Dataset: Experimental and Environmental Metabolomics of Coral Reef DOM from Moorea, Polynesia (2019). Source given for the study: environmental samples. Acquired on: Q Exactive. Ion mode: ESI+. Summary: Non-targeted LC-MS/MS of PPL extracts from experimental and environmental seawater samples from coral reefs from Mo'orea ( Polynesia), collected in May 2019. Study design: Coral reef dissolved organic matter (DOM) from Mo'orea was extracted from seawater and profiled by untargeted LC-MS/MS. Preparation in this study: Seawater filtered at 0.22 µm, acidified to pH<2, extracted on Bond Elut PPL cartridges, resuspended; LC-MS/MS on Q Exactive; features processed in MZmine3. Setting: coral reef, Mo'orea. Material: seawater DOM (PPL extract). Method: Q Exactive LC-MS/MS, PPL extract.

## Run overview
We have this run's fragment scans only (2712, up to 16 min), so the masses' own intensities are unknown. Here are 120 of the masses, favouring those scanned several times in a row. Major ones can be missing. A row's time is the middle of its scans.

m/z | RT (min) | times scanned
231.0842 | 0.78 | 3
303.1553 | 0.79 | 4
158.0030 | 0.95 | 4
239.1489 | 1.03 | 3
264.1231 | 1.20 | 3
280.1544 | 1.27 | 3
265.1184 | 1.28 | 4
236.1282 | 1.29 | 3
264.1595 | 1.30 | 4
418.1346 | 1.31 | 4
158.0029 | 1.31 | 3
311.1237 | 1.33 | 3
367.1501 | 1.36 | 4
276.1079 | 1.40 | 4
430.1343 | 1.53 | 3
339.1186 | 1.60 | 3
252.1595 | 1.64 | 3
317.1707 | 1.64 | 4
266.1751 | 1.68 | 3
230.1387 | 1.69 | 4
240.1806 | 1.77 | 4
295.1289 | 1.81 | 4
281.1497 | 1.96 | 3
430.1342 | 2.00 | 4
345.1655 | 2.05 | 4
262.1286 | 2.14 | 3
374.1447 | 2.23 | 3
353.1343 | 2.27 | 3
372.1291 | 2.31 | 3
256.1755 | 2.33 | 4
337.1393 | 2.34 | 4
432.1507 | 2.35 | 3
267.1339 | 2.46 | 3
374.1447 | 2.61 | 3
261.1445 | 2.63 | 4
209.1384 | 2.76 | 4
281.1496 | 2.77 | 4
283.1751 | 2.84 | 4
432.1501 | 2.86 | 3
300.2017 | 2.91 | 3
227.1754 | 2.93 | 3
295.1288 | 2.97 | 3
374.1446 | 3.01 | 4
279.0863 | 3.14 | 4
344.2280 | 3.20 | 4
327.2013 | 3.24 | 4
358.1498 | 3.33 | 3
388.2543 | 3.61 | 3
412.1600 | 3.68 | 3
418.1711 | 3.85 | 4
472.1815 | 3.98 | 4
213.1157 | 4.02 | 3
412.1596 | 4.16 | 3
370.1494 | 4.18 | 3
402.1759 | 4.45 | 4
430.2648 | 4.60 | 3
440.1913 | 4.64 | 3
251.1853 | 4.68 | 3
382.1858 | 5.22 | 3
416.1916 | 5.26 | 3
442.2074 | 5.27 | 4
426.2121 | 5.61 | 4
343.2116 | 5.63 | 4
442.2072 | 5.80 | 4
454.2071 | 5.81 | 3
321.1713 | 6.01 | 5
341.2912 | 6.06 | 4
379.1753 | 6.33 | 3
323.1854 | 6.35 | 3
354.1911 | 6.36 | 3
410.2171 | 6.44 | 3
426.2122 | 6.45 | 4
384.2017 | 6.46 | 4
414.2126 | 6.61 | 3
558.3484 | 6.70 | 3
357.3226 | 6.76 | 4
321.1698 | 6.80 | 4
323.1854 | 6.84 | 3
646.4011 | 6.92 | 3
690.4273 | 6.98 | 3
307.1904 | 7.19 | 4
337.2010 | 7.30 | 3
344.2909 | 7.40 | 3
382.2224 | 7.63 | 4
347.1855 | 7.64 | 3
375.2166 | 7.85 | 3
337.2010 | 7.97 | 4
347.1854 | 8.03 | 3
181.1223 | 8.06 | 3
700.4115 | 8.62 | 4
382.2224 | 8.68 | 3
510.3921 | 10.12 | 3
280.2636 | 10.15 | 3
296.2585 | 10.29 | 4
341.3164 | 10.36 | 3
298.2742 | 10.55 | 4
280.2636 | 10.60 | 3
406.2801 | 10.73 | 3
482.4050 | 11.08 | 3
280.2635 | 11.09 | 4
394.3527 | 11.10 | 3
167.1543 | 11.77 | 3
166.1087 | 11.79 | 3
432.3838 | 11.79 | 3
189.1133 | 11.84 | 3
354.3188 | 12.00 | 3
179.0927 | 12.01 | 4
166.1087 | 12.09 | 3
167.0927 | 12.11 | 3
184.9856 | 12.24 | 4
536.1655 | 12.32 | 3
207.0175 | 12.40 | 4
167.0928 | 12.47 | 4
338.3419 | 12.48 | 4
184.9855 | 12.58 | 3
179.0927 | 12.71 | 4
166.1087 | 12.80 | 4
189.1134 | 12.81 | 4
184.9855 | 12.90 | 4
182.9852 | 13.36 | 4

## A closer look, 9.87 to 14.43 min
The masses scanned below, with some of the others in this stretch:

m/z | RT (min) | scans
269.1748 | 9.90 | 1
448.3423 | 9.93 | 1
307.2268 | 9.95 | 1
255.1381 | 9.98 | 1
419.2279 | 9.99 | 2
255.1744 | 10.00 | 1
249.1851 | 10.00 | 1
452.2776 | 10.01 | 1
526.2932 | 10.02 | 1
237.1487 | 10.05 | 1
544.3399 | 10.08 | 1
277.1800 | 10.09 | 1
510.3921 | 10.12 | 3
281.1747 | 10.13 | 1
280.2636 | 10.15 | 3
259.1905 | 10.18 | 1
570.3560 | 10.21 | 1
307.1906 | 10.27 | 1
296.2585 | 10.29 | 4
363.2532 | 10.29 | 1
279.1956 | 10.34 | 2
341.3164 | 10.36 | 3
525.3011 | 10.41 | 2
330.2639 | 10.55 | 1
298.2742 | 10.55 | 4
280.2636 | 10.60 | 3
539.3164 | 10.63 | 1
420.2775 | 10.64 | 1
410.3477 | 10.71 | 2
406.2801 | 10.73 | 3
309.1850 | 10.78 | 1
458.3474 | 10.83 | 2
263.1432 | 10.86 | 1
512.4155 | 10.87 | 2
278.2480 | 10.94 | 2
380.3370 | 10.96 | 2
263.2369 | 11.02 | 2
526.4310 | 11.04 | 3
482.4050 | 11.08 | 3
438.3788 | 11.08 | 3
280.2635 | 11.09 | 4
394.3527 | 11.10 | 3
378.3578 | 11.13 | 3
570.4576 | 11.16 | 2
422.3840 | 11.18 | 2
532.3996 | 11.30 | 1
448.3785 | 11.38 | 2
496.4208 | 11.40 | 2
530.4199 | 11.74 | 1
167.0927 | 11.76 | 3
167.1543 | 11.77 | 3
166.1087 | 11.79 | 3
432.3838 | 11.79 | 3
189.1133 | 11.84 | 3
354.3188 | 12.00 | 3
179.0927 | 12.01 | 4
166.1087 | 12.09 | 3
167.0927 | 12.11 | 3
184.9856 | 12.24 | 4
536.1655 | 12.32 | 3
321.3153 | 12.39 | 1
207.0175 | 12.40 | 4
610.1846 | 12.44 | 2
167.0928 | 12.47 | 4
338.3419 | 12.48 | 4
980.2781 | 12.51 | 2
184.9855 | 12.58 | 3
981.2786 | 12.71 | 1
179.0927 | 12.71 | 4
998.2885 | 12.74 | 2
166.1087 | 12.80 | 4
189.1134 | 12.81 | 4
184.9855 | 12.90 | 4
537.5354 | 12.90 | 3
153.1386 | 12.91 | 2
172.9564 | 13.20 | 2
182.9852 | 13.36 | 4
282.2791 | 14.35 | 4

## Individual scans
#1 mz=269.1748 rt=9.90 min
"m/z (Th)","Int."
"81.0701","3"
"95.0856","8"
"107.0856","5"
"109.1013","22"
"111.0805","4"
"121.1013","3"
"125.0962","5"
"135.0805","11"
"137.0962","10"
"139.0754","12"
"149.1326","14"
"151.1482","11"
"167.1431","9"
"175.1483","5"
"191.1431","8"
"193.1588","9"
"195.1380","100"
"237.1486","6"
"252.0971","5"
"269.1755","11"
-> Likely formula C15H24O4 ([M+H]+, ion C15H25O4+). (p = 0.91).
Fragment ions: 269.1755 precursor; 237.1486 C14H21O3+ (loss of CH4O); 195.1380 C12H19O2+ (loss of C3H6O2); 193.1588 C13H21O+ (loss of C2H4O3); 191.1431 C13H19O+ (loss of C2H6O3); 175.1483 C13H19+ (loss of C2H6O4); 167.1431 C11H19O+ (loss of C4H6O3); 151.1482 C11H19+ (loss of C4H6O4); 149.1326 C11H17+ (loss of C4H8O4); 139.0754 C8H11O2+ (loss of C7H14O2); 137.0962 C9H13O+ (loss of C6H12O3); 135.0805 C9H11O+ (loss of C6H14O3); 125.0962 C8H13O+ (loss of C7H12O3); 111.0805 C7H11O+ (loss of C8H14O3); 109.1013 C8H13+ (loss of C7H12O4); 107.0856 C8H11+ (loss of C7H14O4); 95.0856 C7H11+ (loss of C8H14O4)

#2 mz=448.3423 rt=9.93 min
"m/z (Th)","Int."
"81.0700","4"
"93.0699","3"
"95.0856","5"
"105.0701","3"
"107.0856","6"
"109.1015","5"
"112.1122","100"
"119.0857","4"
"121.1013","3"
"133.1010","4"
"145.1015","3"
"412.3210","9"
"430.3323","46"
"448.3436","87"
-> Composition C27H46NO4+; not identified further. (p = 1.00). Likely class: Steroids and steroid derivatives.
Fragment ions: 448.3436 precursor; 430.3323 C27H44NO3+ (loss of H2O); 412.3210 C27H42NO2+ (loss of 2 H2O); 112.1122 C7H14N+; 109.1015 C8H13+; 107.0856 C8H11+; 95.0856 C7H11+; 81.0700 C6H9+

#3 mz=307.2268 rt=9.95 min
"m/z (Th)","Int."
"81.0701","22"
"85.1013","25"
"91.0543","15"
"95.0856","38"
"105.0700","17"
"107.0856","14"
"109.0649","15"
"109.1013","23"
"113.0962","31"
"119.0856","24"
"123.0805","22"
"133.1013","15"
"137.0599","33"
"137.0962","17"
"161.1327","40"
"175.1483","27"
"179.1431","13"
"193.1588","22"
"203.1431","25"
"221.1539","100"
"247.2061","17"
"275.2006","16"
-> Ion formula probably C19H31O3+. (p = 0.80).
Fragment ions: 275.2006 C18H27O2+ (loss of CH4O); 247.2061 C17H27O+ (loss of C2H4O2); 221.1539 C14H21O2+ (loss of C5H10O); 203.1431 C14H19O+ (loss of C5H12O2); 193.1588 C13H21O+ (loss of C6H10O2); 179.1431 C12H19O+ (loss of C7H12O2); 175.1483 C13H19+ (loss of C6H12O3); 161.1327 C12H17+ (loss of C7H14O3); 137.0962 C9H13O+ (loss of C10H18O2); 137.0599 C8H9O2+ (loss of C11H22O); 133.1013 C10H13+ (loss of C9H18O3); 123.0805 C8H11O+ (loss of C11H20O2); 119.0856 C9H11+ (loss of C10H20O3); 113.0962 C7H13O+ (loss of C12H18O2); 109.1013 C8H13+ (loss of C11H18O3); 109.0649 C7H9O+ (loss of C12H22O2); 107.0856 C8H11+; 105.0700 C8H9+; 95.0856 C7H11+; 91.0543 C7H7+; 85.1013 C6H13+; 81.0701 C6H9+

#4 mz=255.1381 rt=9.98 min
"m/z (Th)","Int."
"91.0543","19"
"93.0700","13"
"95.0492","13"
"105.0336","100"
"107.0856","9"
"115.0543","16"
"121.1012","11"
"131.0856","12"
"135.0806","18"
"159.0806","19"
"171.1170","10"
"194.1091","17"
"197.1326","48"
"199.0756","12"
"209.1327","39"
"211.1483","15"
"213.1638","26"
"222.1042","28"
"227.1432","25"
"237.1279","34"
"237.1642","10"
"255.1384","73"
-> Composition C17H19O2+; not identified further. (p = 1.00).
Fragment ions: 255.1384 precursor; 237.1279 C17H17O+ (loss of H2O); 227.1432 C16H19O+ (loss of CO); 222.1042 C16H14O+•; 211.1483 C16H19+ (loss of CO2); 209.1327 C16H17+ (loss of CH2O2); 199.0756 C13H11O2+ (loss of C4H8); 197.1326 C15H17+ (loss of C2H2O2); 194.1091 C15H14+•; 171.1170 C13H15+ (loss of C4H4O2); 159.0806 C11H11O+ (loss of C6H8O); 135.0806 C9H11O+ (loss of C8H8O); 131.0856 C10H11+ (loss of C7H8O2); 121.1012 C9H13+ (loss of C8H6O2); 115.0543 C9H7+ (loss of C8H12O2); 107.0856 C8H11+ (loss of C9H8O2); 105.0336 C7H5O+ (loss of C10H14O); 95.0492 C6H7O+ (loss of C11H12O); 93.0700 C7H9+ (loss of C10H10O2); 91.0543 C7H7+ (loss of C10H12O2)

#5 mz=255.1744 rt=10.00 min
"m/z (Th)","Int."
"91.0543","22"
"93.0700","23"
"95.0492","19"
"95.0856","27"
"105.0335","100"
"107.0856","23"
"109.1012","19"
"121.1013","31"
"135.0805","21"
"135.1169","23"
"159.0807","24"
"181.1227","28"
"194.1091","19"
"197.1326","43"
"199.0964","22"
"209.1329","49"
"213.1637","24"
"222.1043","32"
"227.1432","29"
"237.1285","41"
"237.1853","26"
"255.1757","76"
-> Composition C18H23O+; not identified further. (p = 0.99).
Fragment ions: 255.1757 precursor; 227.1432 C16H19O+ (loss of C2H4); 213.1637 C16H21+ (loss of C2H2O); 209.1329 C16H17+ (loss of C2H6O); 197.1326 C15H17+ (loss of C3H6O); 194.1091 C15H14+•; 159.0807 C11H11O+ (loss of C7H12); 135.1169 C10H15+ (loss of C8H8O); 135.0805 C9H11O+ (loss of C9H12); 121.1013 C9H13+ (loss of C9H10O); 109.1012 C8H13+ (loss of C10H10O); 107.0856 C8H11+ (loss of C10H12O); 105.0335 C7H5O+ (loss of C11H18); 95.0856 C7H11+ (loss of C11H12O); 95.0492 C6H7O+ (loss of C12H16); 93.0700 C7H9+ (loss of C11H14O); 91.0543 C7H7+ (loss of C11H16O)

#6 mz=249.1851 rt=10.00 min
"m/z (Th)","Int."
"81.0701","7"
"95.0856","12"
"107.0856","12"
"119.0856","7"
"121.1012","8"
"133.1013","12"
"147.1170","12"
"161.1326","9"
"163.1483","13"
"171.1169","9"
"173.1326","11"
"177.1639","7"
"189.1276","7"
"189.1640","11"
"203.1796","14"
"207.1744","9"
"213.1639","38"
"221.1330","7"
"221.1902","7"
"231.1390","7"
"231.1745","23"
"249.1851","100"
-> Composition C16H25O2+; not identified further. (p = 1.00).
Fragment ions: 249.1851 precursor; 231.1745 C16H23O+ (loss of H2O); 221.1902 C15H25O+ (loss of CO); 213.1639 C16H21+ (loss of 2 H2O); 207.1744 C14H23O+ (loss of C2H2O); 203.1796 C15H23+ (loss of CH2O2); 189.1640 C14H21+ (loss of C2H4O2); 189.1276 C13H17O+ (loss of C3H8O); 177.1639 C13H21+ (loss of C3H4O2); 173.1326 C13H17+ (loss of C3H8O2); 171.1169 C13H15+; 163.1483 C12H19+ (loss of C4H6O2); 161.1326 C12H17+ (loss of C4H8O2); 147.1170 C11H15+ (loss of C5H10O2); 133.1013 C10H13+ (loss of C6H12O2); 121.1012 C9H13+ (loss of C7H12O2); 119.0856 C9H11+ (loss of C7H14O2); 107.0856 C8H11+ (loss of C8H14O2); 95.0856 C7H11+ (loss of C9H14O2); 81.0701 C6H9+ (loss of C10H16O2)

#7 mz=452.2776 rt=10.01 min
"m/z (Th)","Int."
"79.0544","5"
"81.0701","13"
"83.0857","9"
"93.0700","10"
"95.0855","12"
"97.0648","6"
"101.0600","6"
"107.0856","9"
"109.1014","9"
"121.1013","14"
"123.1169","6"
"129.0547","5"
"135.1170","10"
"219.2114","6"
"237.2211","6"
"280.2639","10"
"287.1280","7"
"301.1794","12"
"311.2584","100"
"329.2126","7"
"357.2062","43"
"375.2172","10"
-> Level 3: LPE 16:1 | C21H42NO7P | [M+H]+. Double-bond position and branching are not determined.
Fragment ions: 357.2062 C18H32NO4P+•; 311.2584 C19H35O3+ (loss of C2H8NO4P); 301.1794 C19H25O3+; 280.2639 C18H34NO+ (loss of C3H9O6P); 237.2211 C16H29O+; 219.2114 C16H27+; 135.1170 C10H15+; 129.0547 C6H9O3+; 123.1169 C9H15+; 121.1013 C9H13+; 109.1014 C8H13+; 107.0856 C8H11+; 101.0600 C5H9O2+; 97.0648 C6H9O+; 95.0855 C7H11+; 93.0700 C7H9+; 83.0857 C6H11+; 81.0701 C6H9+; 79.0544 C6H7+

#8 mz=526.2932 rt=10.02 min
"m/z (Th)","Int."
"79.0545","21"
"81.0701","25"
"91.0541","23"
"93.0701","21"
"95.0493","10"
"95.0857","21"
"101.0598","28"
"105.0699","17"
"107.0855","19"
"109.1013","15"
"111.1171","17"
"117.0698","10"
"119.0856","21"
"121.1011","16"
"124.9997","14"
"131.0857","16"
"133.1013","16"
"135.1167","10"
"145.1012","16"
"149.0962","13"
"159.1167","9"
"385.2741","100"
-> Fragments are those of a lysophosphatidylethanolamine. Mass fits LPE 22:6, C27H44NO7P, as [M+H]+. The chain is known only by its carbons and double bonds.
Fragment ions: 385.2741 C25H37O3+ (loss of C2H8NO4P); 159.1167 C12H15+; 149.0962 C10H13O+; 145.1012 C11H13+; 135.1167 C10H15+; 133.1013 C10H13+; 131.0857 C10H11+; 121.1011 C9H13+; 119.0856 C9H11+; 117.0698 C9H9+; 111.1171 C8H15+; 109.1013 C8H13+; 107.0855 C8H11+; 105.0699 C8H9+; 101.0598 C5H9O2+; 95.0857 C7H11+; 95.0493 C6H7O+; 93.0701 C7H9+; 91.0541 C7H7+; 81.0701 C6H9+; 79.0545 C6H7+

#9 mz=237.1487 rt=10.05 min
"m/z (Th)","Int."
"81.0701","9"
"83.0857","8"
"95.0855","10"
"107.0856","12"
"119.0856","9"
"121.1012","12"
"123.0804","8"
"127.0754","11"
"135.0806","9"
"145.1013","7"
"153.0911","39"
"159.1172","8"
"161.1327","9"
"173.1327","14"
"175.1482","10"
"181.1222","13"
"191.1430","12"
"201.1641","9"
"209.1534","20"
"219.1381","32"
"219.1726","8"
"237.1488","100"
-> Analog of Terrecyclic Acid (C=C1C(=O)CC2C3CCC(C(=O)O)C12CC3(C)C); mass difference -12.0000, -C. So [M+H]+ of C14H20O3. The scaffold is a hypothesis.
Fragment ions: 237.1488 precursor; 219.1381 C14H19O2+ (loss of H2O); 209.1534 C13H21O2+ (loss of CO); 191.1430 C13H19O+ (loss of CH2O2); 175.1482 C13H19+ (loss of CH2O3); 173.1327 C13H17+ (loss of CH2O2 + H2O); 161.1327 C12H17+ (loss of C2H4O3); 159.1172 C12H15+ (loss of C2H6O3); 153.0911 C9H13O2+ (loss of C5H8O); 145.1013 C11H13+ (loss of C3H8O3); 135.0806 C9H11O+ (loss of C5H10O2); 123.0804 C8H11O+ (loss of C6H10O2); 121.1012 C9H13+ (loss of C5H8O3); 119.0856 C9H11+ (loss of C5H10O3); 107.0856 C8H11+ (loss of C6H10O3); 95.0855 C7H11+ (loss of C7H10O3); 83.0857 C6H11+ (loss of C8H10O3); 81.0701 C6H9+ (loss of C8H12O3)

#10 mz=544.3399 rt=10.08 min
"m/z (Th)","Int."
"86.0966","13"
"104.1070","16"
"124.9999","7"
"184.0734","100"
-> Fragments are those of a lysophosphatidylcholine. Mass fits LPC 20:4, C28H50NO7P, as [M+H]+. Double-bond position and branching are not determined.
Fragment ions: 184.0734 C5H15NO4P+; 124.9999 C2H6O4P+; 104.1070 C5H14NO+; 86.0966 C5H12N+

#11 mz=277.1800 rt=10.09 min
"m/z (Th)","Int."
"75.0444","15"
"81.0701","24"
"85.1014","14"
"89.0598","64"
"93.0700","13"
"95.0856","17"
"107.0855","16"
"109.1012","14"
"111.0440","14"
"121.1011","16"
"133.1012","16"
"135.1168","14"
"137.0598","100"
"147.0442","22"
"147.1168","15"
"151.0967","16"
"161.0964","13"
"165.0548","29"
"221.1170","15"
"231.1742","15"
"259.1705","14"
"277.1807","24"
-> Likely formula C17H24O3 ([M+H]+, ion C17H25O3+). (p = 0.91).
Ranked candidates for C17H24O3 [M+H]+: 3,5-Di-tert-butyl-4-hydroxycinnamic acid, (E)-, CC(C)(C)c1cc(C=CC(=O)O)cc(C(C)(C)C)c1O: 0.16; none of these: 0.84
Fragment ions: 277.1807 precursor; 231.1742 C16H23O+ (loss of CH2O2); 221.1170 C13H17O3+ (loss of C4H8); 165.0548 C9H9O3+ (loss of C8H16); 161.0964 C11H13O+ (loss of C6H12O2); 147.1168 C11H15+ (loss of C6H10O3); 147.0442 C9H7O2+ (loss of C8H18O); 137.0598 C8H9O2+ (loss of C9H16O); 135.1168 C10H15+ (loss of C7H10O3); 133.1012 C10H13+ (loss of C7H12O3); 121.1011 C9H13+ (loss of C8H12O3); 111.0440 C6H7O2+ (loss of C11H18O); 109.1012 C8H13+ (loss of C9H12O3); 107.0855 C8H11+ (loss of C9H14O3); 95.0856 C7H11+ (loss of C10H14O3); 93.0700 C7H9+ (loss of C10H16O3); 85.1014 C6H13+ (loss of C11H12O3); 81.0701 C6H9+ (loss of C11H16O3); 75.0444 C3H7O2+

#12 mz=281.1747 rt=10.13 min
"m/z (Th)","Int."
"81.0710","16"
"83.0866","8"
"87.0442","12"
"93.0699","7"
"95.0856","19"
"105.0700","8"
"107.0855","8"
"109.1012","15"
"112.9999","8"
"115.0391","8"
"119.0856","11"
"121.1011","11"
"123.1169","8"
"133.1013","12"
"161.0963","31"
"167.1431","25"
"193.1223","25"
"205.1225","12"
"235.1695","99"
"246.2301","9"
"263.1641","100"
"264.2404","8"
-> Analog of Valerenic acid (CC(=CC1CCC(C)C2CCC(C)=C12)C(=O)O); mass difference +46.0055, +CH2O2. So [M+H]+ of C16H24O4. The link is tentative.
Fragment ions: 263.1641 C16H23O3+ (loss of H2O); 235.1695 C15H23O2+ (loss of CH2O2); 205.1225 C13H17O2+ (loss of C3H8O2); 193.1223 C12H17O2+ (loss of C4H8O2); 161.0963 C11H13O+ (loss of C5H12O3); 133.1013 C10H13+ (loss of C6H12O4); 123.1169 C9H15+ (loss of C7H10O4); 121.1011 C9H13+ (loss of C7H12O4); 119.0856 C9H11+ (loss of C7H14O4); 109.1012 C8H13+ (loss of C8H12O4); 107.0855 C8H11+ (loss of C8H14O4); 105.0700 C8H9+ (loss of C8H16O4); 95.0856 C7H11+ (loss of C9H14O4); 93.0699 C7H9+ (loss of C9H16O4); 87.0442 C4H7O2+ (loss of C12H18O2); 83.0866 C6H11+ (loss of C10H14O4)

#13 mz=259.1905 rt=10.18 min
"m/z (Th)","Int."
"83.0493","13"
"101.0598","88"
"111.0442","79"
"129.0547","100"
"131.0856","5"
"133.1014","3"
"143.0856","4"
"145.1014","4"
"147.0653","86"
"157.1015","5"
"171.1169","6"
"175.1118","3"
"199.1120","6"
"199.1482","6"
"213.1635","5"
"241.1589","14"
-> Likely formula C14H26O4 ([M+H]+, ion C14H27O4+). (p = 1.00).
Fragment ions: 171.1169 C13H15+; 157.1015 C12H13+; 147.0653 C6H11O4+ (loss of C8H16); 131.0856 C10H11+; 129.0547 C6H9O3+ (loss of C8H18O); 111.0442 C6H7O2+; 101.0598 C5H9O2+ (loss of C9H18O2); 83.0493 C5H7O+ (loss of C9H20O3)

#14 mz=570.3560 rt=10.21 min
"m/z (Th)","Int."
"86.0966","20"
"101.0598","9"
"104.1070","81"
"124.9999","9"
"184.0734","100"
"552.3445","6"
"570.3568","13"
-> Lipid: LPC 22:5 (C30H52NO7P, [M+H]+).
Fragment ions: 570.3568 precursor; 552.3445 C30H51NO6P+ (loss of H2O); 184.0734 C5H15NO4P+; 124.9999 C2H6O4P+; 104.1070 C5H14NO+; 101.0598 C5H9O2+; 86.0966 C5H12N+

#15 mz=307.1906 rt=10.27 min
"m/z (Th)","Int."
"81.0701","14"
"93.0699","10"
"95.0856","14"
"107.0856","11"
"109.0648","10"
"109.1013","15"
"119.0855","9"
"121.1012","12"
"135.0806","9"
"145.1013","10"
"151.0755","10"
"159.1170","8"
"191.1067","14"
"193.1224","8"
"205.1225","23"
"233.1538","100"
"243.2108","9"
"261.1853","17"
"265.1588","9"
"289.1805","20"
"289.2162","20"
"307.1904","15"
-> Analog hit: 3a-hydroxy-3,5a,9-trimethyl-2H,3H,3aH,4H,5H,5aH,6H,7H,8H,9bH-naphtho[1,2-b]furan-2-one | CC1=C2C3OC(=O)C(C)C3(O)CCC2(C)CCC1 | [M+H]+ | delta +56.0262 | +C3H4O. Ion C18H27O4+, neutral C18H26O4. The scaffold is a hypothesis.
Fragment ions: 307.1904 precursor; 289.1805 C18H25O3+ (loss of H2O); 261.1853 C17H25O2+ (loss of CH2O2); 233.1538 C15H21O2+ (loss of C3H6O2); 205.1225 C13H17O2+ (loss of C5H10O2); 193.1224 C12H17O2+ (loss of C6H10O2); 191.1067 C12H15O2+ (loss of C6H12O2); 159.1170 C12H15+ (loss of C6H12O4); 151.0755 C9H11O2+ (loss of C9H16O2); 145.1013 C11H13+ (loss of C7H14O4); 135.0806 C9H11O+ (loss of C9H16O3); 121.1012 C9H13+ (loss of C9H14O4); 119.0855 C9H11+ (loss of C9H16O4); 109.1013 C8H13+ (loss of C10H14O4); 109.0648 C7H9O+ (loss of C11H18O3); 107.0856 C8H11+; 95.0856 C7H11+; 93.0699 C7H9+; 81.0701 C6H9+

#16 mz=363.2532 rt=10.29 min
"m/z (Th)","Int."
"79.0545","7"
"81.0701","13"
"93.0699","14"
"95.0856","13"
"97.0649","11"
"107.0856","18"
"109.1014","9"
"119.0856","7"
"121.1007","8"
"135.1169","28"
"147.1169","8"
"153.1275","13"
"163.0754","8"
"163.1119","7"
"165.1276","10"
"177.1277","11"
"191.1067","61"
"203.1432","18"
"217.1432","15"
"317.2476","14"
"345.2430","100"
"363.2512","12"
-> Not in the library, but it fragments like 6-Oxocativic acid (CC1=CC(=O)C2C(C)(C)CCCC2(C)C1CCC(C)CC(=O)O) offset by +42.0106 = +C2H2O. Formula C22H34O4, [M+H]+. The scaffold is a hypothesis.
Fragment ions: 363.2512 precursor; 345.2430 C22H33O3+ (loss of H2O); 317.2476 C21H33O2+ (loss of CH2O2); 203.1432 C14H19O+ (loss of C8H16O3); 191.1067 C12H15O2+ (loss of C10H20O2); 177.1277 C12H17O+ (loss of C10H18O3); 165.1276 C11H17O+ (loss of C11H18O3); 163.1119 C11H15O+; 163.0754 C10H11O2+; 153.1275 C10H17O+; 147.1169 C11H15+; 135.1169 C10H15+; 121.1007 C9H13+; 119.0856 C9H11+; 109.1014 C8H13+; 107.0856 C8H11+; 97.0649 C6H9O+; 95.0856 C7H11+; 93.0699 C7H9+; 81.0701 C6H9+; 79.0545 C6H7+

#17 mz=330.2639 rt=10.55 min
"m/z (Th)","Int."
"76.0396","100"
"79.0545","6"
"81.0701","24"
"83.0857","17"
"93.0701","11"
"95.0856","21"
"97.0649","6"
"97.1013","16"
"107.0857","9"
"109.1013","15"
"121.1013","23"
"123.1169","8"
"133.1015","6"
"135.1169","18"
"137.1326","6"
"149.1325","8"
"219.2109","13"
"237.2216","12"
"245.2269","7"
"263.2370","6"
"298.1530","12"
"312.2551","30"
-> C18H35NO4, [M+H]+: 3-hydroxyhexadecanoyl glycine or an isomer (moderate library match). CCCCCCCCCCCCCC(O)CC(=O)NCC(=O)O Chain, branch and double-bond positions are not determined. Compound class: Carboxylic acids and derivatives.
Fragment ions: 237.2216 C16H29O+ (loss of C2H7NO3); 219.2109 C16H27+; 149.1325 C11H17+; 137.1326 C10H17+ (loss of C8H19NO4); 135.1169 C10H15+; 123.1169 C9H15+; 121.1013 C9H13+; 109.1013 C8H13+; 107.0857 C8H11+; 97.1013 C7H13+; 97.0649 C6H9O+; 95.0856 C7H11+; 93.0701 C7H9+; 83.0857 C6H11+; 81.0701 C6H9+; 79.0545 C6H7+; 76.0396 C2H6NO2+

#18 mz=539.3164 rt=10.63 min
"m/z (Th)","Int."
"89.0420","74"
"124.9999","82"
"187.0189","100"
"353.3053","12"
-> Candidate ion formulas, none certain: C26H52O7PS+, score 0.09. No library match.

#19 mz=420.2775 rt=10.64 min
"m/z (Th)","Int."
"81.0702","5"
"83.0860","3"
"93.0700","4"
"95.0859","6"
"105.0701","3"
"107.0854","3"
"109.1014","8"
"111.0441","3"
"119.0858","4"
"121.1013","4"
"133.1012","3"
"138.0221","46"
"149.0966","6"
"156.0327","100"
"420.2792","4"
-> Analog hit: FA 18:1 amide of taurine | [M+H]+ | delta +30.0106 | +CH2O. Formula C21H41NO5S, [M+H]+. The formula is firmer than the structure.
Fragment ions: 420.2792 precursor; 156.0327 C3H10NO4S+; 138.0221 C3H8NO3S+; 121.1013 C9H13+; 109.1014 C8H13+; 107.0854 C8H11+; 95.0859 C7H11+; 93.0700 C7H9+; 83.0860 C6H11+; 81.0702 C6H9+

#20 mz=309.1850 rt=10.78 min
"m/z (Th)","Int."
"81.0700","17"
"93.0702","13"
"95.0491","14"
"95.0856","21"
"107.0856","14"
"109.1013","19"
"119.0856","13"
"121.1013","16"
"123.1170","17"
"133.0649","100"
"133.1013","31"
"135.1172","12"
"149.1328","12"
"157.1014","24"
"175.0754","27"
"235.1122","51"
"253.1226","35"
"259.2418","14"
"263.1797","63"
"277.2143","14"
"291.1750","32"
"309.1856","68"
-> Composition C21H25O2+; not identified further. (p = 0.98).
Fragment ions: 309.1856 precursor; 291.1750 C21H23O+ (loss of H2O); 263.1797 C20H23+ (loss of CH2O2); 253.1226 C17H17O2+ (loss of C4H8); 235.1122 C17H15O+ (loss of C4H10O); 175.0754 C11H11O2+ (loss of C10H14); 157.1014 C12H13+ (loss of C9H12O2); 149.1328 C11H17+ (loss of C10H8O2); 135.1172 C10H15+ (loss of C11H10O2); 133.1013 C10H13+ (loss of C11H12O2); 133.0649 C9H9O+ (loss of C12H16O); 123.1170 C9H15+ (loss of C12H10O2); 121.1013 C9H13+ (loss of C12H12O2); 119.0856 C9H11+ (loss of C12H14O2); 109.1013 C8H13+; 107.0856 C8H11+; 95.0856 C7H11+; 95.0491 C6H7O+; 93.0702 C7H9+; 81.0700 C6H9+

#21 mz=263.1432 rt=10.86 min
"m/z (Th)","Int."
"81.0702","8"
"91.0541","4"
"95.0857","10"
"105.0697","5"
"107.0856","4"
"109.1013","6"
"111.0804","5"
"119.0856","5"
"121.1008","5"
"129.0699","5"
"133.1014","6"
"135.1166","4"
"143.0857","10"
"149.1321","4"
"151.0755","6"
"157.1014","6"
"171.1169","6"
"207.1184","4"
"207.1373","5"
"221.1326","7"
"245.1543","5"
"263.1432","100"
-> Ion formula probably C19H19O+. (p = 0.57).
Fragment ions: 263.1432 precursor; 221.1326 C17H17+ (loss of C2H2O); 171.1169 C13H15+ (loss of C6H4O); 157.1014 C12H13+ (loss of C7H6O); 143.0857 C11H11+ (loss of C8H8O); 133.1014 C10H13+ (loss of C9H6O); 129.0699 C10H9+ (loss of C9H10O); 121.1008 C9H13+ (loss of C10H6O); 119.0856 C9H11+ (loss of C10H8O); 111.0804 C7H11O+ (loss of C12H8); 109.1013 C8H13+ (loss of C11H6O); 107.0856 C8H11+ (loss of C11H8O); 105.0697 C8H9+ (loss of C11H10O); 95.0857 C7H11+ (loss of C12H8O); 91.0541 C7H7+ (loss of C12H12O); 81.0702 C6H9+ (loss of C13H10O)

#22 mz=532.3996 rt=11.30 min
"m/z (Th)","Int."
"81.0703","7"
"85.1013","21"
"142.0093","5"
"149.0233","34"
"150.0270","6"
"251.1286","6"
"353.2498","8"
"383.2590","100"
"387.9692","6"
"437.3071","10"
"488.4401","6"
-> Low-mass fragments fit 85.1013 C6H13+, 81.0703 C6H9+. No formula scored well. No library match.

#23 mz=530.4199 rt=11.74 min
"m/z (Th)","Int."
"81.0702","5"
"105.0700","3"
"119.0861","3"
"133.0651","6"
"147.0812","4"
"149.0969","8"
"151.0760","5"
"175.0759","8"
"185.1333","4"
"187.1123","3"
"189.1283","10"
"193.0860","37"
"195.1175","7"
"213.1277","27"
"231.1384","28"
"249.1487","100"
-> Ion formula probably C33H56NO4+. (p = 0.60).
Fragment ions: 249.1487 C15H21O3+; 231.1384 C15H19O2+; 213.1277 C15H17O+; 195.1175 C15H15+; 193.0860 C11H13O3+; 189.1283 C13H17O+; 185.1333 C14H17+; 175.0759 C11H11O2+; 151.0760 C9H11O2+; 149.0969 C10H13O+; 147.0812 C10H11O+; 133.0651 C9H9O+; 81.0702 C6H9+

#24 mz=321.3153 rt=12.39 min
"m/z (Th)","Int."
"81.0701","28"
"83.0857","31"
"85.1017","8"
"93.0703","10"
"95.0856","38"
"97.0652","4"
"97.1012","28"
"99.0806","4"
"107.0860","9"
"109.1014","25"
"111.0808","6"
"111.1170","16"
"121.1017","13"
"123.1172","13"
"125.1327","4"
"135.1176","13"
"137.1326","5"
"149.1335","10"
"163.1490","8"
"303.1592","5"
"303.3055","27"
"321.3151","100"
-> Likely formula C22H42O2 ([M+H-H2O]+, ion C22H41O+). (p = 0.87). Likely class: Fatty Acyls.
Fragment ions: 321.3151 precursor; 303.3055 C22H39+ (loss of H2O); 163.1490 C12H19+ (loss of C10H22O); 149.1335 C11H17+ (loss of C11H24O); 137.1326 C10H17+ (loss of C12H24O); 135.1176 C10H15+ (loss of C12H26O); 125.1327 C9H17+ (loss of C13H24O); 123.1172 C9H15+ (loss of C13H26O); 121.1017 C9H13+; 111.1170 C8H15+; 111.0808 C7H11O+; 109.1014 C8H13+; 107.0860 C8H11+; 99.0806 C6H11O+; 97.1012 C7H13+; 97.0652 C6H9O+; 95.0856 C7H11+; 93.0703 C7H9+; 85.1017 C6H13+; 83.0857 C6H11+; 81.0701 C6H9+

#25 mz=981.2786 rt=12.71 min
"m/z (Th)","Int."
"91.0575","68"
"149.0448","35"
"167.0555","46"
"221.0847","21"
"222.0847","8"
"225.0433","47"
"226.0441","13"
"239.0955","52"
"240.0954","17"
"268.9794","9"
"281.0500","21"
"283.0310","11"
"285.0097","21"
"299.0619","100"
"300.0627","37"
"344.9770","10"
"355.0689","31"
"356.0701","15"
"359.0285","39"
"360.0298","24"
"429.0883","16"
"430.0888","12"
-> Low-mass fragments fit 149.0448 C5H9O5+. No formula scored well. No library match.

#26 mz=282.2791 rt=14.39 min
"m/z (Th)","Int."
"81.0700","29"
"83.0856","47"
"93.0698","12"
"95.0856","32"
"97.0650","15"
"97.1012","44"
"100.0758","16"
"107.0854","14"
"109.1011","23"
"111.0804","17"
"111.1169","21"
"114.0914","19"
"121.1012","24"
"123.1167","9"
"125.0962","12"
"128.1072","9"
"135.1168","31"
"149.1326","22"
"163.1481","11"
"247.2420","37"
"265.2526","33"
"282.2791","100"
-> FA 18:1 amide, C18H35NO, [M+H]+ (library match). Compound class: fatty acid amide.
Fragment ions: 282.2791 precursor; 265.2526 C18H33O+ (loss of NH3); 247.2420 C18H31+ (loss of H2O + NH3); 149.1326 C11H17+; 135.1168 C10H15+; 128.1072 C7H14NO+ (loss of C11H22); 125.0962 C8H13O+ (loss of C10H23N); 123.1167 C9H15+ (loss of C9H21NO); 121.1012 C9H13+; 114.0914 C6H12NO+ (loss of C12H24); 111.1169 C8H15+ (loss of C10H21NO); 111.0804 C7H11O+ (loss of C11H25N); 109.1011 C8H13+ (loss of C10H23NO); 107.0854 C8H11+; 100.0758 C5H10NO+ (loss of C13H26); 97.1012 C7H13+ (loss of C11H23NO); 97.0650 C6H9O+ (loss of C12H27N); 95.0856 C7H11+ (loss of C11H25NO); 93.0698 C7H9+; 83.0856 C6H11+ (loss of C12H25NO); 81.0700 C6H9+

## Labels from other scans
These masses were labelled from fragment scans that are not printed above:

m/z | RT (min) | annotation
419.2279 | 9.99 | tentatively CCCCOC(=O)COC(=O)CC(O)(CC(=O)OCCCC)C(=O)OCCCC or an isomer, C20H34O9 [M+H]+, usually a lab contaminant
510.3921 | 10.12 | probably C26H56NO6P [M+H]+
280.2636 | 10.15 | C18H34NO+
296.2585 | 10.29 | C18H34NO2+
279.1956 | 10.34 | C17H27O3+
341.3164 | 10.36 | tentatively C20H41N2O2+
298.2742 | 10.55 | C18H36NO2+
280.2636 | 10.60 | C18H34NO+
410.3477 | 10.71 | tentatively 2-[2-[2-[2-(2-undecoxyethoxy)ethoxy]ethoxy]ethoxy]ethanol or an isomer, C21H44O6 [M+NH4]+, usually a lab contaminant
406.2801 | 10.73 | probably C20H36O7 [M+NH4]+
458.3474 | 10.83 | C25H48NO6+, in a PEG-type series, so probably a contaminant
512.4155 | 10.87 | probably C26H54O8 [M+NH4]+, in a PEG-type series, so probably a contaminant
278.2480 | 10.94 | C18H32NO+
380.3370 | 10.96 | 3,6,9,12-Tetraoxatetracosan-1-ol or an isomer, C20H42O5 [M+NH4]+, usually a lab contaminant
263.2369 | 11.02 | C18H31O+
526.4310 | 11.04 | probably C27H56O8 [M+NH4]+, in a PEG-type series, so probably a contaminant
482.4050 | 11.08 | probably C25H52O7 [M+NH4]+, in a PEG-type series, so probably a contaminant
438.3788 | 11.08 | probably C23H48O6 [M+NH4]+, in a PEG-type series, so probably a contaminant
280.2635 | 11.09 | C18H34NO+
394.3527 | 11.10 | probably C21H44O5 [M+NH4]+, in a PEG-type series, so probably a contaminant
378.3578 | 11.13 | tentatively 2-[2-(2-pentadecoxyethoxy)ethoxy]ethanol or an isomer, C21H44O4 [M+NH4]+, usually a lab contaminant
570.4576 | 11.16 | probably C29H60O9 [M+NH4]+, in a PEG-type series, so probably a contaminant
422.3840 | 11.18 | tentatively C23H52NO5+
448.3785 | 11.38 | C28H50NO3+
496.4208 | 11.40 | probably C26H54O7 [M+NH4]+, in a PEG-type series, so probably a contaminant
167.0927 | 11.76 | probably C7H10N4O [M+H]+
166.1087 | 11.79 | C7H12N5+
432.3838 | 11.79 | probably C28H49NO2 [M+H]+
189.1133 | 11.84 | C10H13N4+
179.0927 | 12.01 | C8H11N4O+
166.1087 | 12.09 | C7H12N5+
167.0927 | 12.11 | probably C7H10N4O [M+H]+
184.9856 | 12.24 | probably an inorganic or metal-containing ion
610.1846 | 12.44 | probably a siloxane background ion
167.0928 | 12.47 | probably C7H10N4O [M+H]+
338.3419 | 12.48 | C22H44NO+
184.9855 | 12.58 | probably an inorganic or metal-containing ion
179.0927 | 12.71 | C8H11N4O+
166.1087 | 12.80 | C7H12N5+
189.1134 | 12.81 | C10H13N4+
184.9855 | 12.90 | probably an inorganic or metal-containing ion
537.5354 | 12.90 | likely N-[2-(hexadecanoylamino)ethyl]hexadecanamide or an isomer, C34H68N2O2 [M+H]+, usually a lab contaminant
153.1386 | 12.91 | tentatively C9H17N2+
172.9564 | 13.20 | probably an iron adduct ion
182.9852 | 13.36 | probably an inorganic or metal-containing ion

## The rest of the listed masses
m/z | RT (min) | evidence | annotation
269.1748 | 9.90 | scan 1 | probably C15H24O4 [M+H]+
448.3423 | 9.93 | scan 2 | C27H46NO4+
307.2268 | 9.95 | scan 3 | tentatively C19H31O3+
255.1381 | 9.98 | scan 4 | C17H19O2+
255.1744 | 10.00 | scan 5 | C18H23O+
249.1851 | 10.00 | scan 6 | C16H25O2+
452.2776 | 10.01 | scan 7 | LPE 16:1, C21H42NO7P [M+H]+
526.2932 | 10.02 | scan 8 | LPE 22:6, C27H44NO7P [M+H]+
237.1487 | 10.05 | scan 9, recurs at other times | probably C14H20O3 [M+H]+ (perhaps background, or a peak's tail)
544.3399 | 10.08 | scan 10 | LPC 20:4, C28H50NO7P [M+H]+
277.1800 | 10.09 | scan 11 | probably C17H24O3 [M+H]+
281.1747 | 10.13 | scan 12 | probably C16H24O4 [M+H]+
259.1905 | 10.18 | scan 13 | probably C14H26O4 [M+H]+
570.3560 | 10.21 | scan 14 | LPC 22:5, C30H52NO7P [M+H]+
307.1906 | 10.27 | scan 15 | probably C18H26O4 [M+H]+
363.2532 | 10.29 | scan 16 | probably C22H34O4 [M+H]+
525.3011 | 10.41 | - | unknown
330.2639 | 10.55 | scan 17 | tentatively 3-hydroxyhexadecanoyl glycine or an isomer, C18H35NO4 [M+H]+
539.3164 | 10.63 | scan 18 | unknown
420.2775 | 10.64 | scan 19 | probably C21H41NO5S [M+H]+
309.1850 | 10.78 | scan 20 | C21H25O2+
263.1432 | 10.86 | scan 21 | tentatively C19H19O+
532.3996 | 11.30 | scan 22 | unknown
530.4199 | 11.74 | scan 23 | tentatively C33H56NO4+
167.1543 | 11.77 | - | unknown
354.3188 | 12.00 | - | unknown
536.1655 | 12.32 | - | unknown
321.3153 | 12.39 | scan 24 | probably C22H42O2 [M+H-H2O]+
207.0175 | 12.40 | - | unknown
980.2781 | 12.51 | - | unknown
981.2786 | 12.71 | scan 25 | unknown
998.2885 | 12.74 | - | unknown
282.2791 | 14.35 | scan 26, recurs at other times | putatively FA 18:1 amide, C18H35NO [M+H]+, usually a lab contaminant (perhaps background, or a peak's tail)